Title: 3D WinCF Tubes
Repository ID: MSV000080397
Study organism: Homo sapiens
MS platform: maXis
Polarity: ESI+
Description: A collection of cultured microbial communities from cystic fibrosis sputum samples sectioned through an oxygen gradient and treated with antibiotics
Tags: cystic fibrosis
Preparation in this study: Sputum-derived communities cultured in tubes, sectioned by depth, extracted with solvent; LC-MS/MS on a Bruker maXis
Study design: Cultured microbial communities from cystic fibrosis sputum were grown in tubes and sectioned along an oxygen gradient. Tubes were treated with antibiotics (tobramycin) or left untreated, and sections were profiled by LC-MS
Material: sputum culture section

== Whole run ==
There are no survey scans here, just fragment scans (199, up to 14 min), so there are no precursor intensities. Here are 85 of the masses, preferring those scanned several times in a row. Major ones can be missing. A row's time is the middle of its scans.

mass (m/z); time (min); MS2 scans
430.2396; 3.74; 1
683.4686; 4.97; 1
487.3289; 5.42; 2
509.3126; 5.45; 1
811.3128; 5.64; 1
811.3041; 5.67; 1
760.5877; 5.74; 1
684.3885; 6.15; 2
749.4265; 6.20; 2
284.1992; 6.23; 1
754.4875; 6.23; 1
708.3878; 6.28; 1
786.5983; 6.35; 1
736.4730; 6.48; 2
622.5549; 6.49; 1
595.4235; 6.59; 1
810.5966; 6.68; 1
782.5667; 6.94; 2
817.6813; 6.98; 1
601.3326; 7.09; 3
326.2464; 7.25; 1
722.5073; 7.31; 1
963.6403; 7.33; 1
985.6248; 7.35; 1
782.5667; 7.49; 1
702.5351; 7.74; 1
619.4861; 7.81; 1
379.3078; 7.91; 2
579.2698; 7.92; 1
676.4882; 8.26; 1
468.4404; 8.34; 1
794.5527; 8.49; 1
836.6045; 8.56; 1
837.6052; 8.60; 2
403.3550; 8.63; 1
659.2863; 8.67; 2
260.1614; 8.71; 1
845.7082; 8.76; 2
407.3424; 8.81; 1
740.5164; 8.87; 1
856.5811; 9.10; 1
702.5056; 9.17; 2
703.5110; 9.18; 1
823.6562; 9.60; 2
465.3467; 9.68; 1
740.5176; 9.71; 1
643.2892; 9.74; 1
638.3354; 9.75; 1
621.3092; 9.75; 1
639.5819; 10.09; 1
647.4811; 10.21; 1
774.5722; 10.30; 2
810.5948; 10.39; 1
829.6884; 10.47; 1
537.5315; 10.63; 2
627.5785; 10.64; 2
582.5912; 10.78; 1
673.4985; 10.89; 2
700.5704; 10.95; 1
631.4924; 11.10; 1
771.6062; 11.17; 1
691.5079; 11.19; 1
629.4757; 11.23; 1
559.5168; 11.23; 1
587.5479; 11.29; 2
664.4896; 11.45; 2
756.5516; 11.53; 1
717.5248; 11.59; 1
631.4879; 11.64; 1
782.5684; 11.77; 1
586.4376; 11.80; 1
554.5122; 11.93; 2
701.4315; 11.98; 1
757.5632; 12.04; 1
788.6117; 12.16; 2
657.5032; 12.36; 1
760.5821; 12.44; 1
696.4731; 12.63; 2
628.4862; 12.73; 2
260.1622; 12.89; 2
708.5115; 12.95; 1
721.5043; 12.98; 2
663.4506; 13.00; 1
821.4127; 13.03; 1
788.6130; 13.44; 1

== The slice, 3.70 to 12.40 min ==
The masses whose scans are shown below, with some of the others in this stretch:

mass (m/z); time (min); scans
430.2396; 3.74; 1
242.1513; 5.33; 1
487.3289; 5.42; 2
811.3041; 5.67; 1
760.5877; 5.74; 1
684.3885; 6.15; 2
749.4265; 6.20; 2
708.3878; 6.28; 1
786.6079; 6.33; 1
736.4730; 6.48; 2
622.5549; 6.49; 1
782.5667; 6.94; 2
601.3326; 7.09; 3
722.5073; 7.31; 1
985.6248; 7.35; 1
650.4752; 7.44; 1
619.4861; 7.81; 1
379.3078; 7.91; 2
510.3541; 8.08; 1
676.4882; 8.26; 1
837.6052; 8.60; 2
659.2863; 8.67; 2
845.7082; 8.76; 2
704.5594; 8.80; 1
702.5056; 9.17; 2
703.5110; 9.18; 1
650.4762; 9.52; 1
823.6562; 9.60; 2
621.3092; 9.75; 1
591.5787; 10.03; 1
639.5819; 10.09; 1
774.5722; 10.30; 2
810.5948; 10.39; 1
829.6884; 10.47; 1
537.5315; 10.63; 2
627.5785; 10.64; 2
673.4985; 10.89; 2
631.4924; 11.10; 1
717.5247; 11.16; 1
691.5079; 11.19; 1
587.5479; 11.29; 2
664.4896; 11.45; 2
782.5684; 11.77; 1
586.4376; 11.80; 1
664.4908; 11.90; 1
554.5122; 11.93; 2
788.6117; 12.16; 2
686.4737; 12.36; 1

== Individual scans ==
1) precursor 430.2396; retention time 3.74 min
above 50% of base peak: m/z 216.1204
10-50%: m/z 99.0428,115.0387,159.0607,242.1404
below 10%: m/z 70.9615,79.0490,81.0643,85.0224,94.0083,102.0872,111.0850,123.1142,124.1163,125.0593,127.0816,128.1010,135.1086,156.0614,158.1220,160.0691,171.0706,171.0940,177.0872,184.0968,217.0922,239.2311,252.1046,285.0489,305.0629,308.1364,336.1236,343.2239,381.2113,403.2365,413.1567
Tentatively COC(=O)CCC(=O)OCCN1C(C)(C)CC(OC(=O)CCC(=O)OC)CC1(C)C (C21H35NO8, [M+H]+). A better scan would help confirm this.
Peak formulas, by exact mass: 99.0428 C5H7O2+ | 115.0387 C5H7O3+ | 125.0593 C7H9O2+ | 184.0968 C9H14NO3+ | 216.1204 C10H18NO4+
Structure candidates for C21H35NO8 [M+H]+, most likely first: COC(=O)CCC(=O)OCCN1C(C)(C)CC(OC(=O)CCC(=O)OC)CC1(C)C 0.63 | none of these 0.37

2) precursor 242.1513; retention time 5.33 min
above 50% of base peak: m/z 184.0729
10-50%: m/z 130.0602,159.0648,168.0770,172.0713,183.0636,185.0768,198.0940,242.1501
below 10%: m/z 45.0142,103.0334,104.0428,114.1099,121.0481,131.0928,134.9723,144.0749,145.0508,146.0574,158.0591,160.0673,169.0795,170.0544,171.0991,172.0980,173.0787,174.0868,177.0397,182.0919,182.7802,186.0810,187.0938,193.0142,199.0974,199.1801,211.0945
No confident match or formula.

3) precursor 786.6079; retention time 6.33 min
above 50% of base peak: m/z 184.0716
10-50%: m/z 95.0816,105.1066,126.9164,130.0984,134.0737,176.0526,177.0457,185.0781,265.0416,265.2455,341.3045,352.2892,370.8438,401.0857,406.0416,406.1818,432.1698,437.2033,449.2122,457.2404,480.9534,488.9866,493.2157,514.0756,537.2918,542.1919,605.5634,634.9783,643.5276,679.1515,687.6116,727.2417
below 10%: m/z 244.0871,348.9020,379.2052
Best ion formula, uncertain: C44H85NO8P+. A better scan would help confirm this.

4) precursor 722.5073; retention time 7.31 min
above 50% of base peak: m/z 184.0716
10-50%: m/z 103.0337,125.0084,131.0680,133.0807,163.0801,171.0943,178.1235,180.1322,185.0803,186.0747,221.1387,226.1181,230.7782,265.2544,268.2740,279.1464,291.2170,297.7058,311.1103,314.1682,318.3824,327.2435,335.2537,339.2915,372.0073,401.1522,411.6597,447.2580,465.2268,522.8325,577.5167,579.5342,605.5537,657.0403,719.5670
The ion is best explained as C41H73NO7P+.
Peak formulas, by exact mass: 178.1235 C11H16NO+ | 185.0803 C9H13O4+ | 226.1181 C8H21NO4P+ | 577.5167 C37H69O4+ | 579.5342 C37H71O4+

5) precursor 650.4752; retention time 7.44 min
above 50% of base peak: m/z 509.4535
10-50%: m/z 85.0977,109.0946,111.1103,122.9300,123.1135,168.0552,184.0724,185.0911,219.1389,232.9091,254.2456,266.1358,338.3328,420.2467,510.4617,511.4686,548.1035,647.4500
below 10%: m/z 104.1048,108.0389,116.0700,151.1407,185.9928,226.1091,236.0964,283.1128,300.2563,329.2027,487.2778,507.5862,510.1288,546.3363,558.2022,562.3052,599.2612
Best ion formula, uncertain: C34H69NO8P+. Class: Glycerophospholipids.
Peak formulas, by exact mass: 116.0700 C5H10NO2+ | 185.9928 C6H5NO4P+ | 219.1389 C14H19O2+ | 254.2456 C16H32NO+ | 420.2467 C20H39NO6P+ | 509.4535 C32H61O4+ | 511.4686 C32H63O4+

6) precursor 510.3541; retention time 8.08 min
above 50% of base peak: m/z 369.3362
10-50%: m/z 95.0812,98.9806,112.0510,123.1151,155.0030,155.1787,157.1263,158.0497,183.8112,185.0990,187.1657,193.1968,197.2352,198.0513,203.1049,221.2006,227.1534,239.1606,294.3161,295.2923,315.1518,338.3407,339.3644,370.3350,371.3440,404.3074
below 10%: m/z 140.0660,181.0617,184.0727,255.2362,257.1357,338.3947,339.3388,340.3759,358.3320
Best ion formula, uncertain: C25H53NO7P+. Class: Glycerophospholipids.
Peak formulas, by exact mass: 123.1151 C9H15+ | 155.1787 C11H23+ | 181.0617 C6H14O4P+ | 198.0513 C5H13NO5P+ | 203.1049 C13H15O2+ | 294.3161 C20H40N+ | 338.3407 C22H44NO+ | 358.3320 C21H44NO3+ | 369.3362 C23H45O3+

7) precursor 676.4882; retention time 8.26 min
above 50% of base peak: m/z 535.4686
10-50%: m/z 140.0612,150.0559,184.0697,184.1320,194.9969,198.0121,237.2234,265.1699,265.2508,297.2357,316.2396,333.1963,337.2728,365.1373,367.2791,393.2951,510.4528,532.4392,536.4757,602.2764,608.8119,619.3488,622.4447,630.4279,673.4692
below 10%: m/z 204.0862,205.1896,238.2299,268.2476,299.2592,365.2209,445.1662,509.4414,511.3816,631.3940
Best ion formula, uncertain: C36H71NO8P+. Class: Glycerophospholipids.
Peak formulas, by exact mass: 184.1320 C10H18NO2+ | 204.0862 C8H14NO5+ | 265.2508 C18H33O+ | 337.2728 C21H37O3+ | 365.2209 C21H34O3P+ | 393.2951 C24H41O4+ | 510.4528 C31H60NO4+ | 535.4686 C34H63O4+ | 536.4757 C30H67NO4P+ | 622.4447 C32H65NO8P+ (loss of C4H6)

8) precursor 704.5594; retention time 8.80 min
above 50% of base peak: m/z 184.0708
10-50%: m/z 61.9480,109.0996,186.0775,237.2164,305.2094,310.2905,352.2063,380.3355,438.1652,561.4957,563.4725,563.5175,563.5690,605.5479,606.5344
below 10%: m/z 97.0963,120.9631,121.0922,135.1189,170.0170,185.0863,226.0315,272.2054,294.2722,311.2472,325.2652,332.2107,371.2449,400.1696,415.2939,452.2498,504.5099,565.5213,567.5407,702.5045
[M+H]+ of PC O-31:1, C39H78NO7P (rule-based lipid annotation). Sum composition; the individual chains are not resolved.
Peak formulas, by exact mass: 109.0996 C8H13+ | 305.2094 C19H29O3+ | 415.2939 C23H44O4P+ | 504.5099 C34H66NO+ | 561.4957 C33H70O4P+ | 565.5213 C36H69O4+ | 605.5479 C39H73O4+

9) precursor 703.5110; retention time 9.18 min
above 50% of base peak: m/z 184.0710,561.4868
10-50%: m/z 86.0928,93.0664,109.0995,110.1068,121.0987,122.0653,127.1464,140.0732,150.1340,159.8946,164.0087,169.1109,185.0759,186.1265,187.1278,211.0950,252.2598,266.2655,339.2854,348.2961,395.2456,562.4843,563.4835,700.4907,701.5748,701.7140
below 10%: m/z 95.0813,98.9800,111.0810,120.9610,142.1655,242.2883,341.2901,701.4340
Ion formula C38H73NO8P+; adduct and structure open. Class: Glycerophospholipids. What was isolated is the M+1 isotope of that ion.

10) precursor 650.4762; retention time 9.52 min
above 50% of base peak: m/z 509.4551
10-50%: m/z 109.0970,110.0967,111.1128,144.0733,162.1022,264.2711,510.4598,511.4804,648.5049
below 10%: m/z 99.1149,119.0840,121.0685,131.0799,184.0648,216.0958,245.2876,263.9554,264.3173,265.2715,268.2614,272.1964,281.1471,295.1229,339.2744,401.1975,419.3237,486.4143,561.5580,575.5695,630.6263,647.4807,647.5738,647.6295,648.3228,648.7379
phosphatidylethanolamine; PE 29:0; C34H68NO8P; [M+H]+.
Peak formulas, by exact mass: 110.0967 C7H12N+ | 119.0840 C9H11+ | 268.2614 C17H34NO+ | 486.4143 C28H56NO5+ | 509.4551 C32H61O4+

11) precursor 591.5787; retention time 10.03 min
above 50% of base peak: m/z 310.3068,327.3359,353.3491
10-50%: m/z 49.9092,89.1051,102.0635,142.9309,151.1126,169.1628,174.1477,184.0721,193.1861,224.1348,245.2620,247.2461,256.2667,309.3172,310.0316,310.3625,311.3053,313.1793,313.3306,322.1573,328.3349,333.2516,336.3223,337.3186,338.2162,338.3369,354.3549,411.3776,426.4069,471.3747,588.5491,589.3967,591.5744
Low-mass fragments fit 151.1126 C10H15O+. Ranked ion formulas (unconfirmed): C38H75N2O2+ 0.25.

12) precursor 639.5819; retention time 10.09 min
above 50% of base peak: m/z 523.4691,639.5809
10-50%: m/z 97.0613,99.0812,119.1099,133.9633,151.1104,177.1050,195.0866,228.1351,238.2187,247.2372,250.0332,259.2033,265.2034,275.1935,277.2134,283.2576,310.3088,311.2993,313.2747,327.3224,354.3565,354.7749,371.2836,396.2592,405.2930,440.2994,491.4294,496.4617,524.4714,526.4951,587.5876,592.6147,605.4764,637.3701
Low-mass fragments fit 99.0812 C6H11O+.

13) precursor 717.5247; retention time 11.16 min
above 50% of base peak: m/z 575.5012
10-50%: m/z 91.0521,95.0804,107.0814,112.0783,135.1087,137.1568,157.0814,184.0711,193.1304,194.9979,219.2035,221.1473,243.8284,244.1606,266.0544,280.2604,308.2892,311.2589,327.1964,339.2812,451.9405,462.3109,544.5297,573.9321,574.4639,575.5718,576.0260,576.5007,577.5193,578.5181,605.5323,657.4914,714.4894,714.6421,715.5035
Best ion formula, uncertain: C39H75NO8P+. What was isolated is the M+1 isotope of that ion.

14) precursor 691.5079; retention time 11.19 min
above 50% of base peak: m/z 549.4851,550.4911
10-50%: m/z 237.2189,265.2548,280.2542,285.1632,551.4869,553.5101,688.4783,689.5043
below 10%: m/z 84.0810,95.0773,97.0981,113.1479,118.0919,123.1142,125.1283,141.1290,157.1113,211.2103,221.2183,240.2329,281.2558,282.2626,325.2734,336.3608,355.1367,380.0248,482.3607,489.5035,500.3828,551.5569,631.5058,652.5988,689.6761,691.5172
Losses from the precursor: C2H8NO4P to 550.4911. Low-mass fragments fit 84.0810 C5H10N+.

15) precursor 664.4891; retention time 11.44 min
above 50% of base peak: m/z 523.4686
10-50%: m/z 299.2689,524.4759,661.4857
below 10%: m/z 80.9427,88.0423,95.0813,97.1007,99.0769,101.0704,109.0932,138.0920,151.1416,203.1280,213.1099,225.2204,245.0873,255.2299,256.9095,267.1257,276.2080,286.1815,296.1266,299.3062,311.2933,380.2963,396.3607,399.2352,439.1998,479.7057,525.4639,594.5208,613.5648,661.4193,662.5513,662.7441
Fragments are those of a phosphatidylethanolamine. Mass fits PE 30:0, C35H70NO8P, as [M+H]+.
Peak formulas, by exact mass: 97.1007 C7H13+ | 138.0920 C8H12NO+ | 203.1280 C10H19O4+ | 213.1099 C11H17O4+ | 225.2204 C15H29O+ | 255.2299 C16H31O2+ | 286.1815 C18H24NO2+ | 311.2933 C20H39O2+ | 523.4686 C33H63O4+

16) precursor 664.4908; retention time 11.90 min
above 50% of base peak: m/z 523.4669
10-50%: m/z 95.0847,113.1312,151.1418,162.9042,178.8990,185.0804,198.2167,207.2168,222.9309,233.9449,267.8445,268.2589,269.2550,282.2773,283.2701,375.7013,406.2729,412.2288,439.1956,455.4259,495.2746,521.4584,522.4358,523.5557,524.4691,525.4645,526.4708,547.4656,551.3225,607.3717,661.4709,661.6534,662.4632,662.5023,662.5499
PE 30:0, C35H70NO8P, [M+H]+; phosphatidylethanolamine by its class-specific fragments.
Peak formulas, by exact mass: 95.0847 C7H11+ | 113.1312 C8H17+ | 185.0804 C9H13O4+ | 282.2773 C18H36NO+ | 406.2729 C20H41NO5P+ | 455.4259 C32H55O+ | 521.4584 C33H61O4+ | 523.4669 C33H63O4+

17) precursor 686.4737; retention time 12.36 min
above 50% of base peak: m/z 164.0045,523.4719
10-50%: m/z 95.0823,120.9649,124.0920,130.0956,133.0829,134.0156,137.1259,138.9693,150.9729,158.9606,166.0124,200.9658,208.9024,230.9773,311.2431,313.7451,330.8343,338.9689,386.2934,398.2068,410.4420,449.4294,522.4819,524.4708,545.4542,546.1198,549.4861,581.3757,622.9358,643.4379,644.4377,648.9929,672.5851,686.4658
Best ion formula, uncertain: C35H70NNaO8P+.

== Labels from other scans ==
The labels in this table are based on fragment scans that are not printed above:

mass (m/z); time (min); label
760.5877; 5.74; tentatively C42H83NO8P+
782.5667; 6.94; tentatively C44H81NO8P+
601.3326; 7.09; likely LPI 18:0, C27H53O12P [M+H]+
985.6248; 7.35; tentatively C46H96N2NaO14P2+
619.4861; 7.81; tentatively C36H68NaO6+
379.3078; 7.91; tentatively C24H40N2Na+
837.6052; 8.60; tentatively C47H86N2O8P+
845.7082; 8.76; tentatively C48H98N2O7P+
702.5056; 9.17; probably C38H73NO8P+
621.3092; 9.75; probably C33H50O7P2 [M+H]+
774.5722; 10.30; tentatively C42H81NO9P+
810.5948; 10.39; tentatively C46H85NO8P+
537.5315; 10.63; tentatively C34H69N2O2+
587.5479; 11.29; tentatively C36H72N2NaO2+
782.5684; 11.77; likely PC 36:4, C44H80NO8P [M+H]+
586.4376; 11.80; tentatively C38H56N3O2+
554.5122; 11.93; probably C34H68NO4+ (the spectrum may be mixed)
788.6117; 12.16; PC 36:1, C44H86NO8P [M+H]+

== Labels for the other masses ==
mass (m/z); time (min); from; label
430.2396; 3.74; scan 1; tentatively COC(=O)CCC(=O)OCCN1C(C)(C)CC(OC(=O)CCC(=O)OC)CC1(C)C, C21H35NO8 [M+H]+, usually a lab contaminant
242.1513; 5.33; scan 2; not assigned
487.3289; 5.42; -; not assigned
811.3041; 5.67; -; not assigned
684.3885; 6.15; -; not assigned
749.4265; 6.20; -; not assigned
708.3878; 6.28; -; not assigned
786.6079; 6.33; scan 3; tentatively C44H85NO8P+
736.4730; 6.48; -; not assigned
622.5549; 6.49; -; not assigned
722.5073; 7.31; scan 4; C41H73NO7P+
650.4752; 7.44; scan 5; tentatively C34H69NO8P+
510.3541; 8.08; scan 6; tentatively C25H53NO7P+
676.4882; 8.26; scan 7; tentatively C36H71NO8P+
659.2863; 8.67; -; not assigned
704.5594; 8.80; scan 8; PC O-31:1, C39H78NO7P [M+H]+
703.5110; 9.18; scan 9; perhaps an isotope peak of C38H73NO8P+
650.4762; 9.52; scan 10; PE 29:0, C34H68NO8P [M+H]+
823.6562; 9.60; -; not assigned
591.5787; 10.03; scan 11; not assigned
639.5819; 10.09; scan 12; not assigned
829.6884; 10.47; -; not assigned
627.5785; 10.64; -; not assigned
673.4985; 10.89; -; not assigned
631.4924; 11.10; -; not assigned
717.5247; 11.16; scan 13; perhaps an isotope peak of C39H75NO8P+
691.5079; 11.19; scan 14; not assigned
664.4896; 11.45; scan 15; PE 30:0, C35H70NO8P [M+H]+
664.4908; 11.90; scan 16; PE 30:0, C35H70NO8P [M+H]+
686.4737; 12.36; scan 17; tentatively C35H70NNaO8P+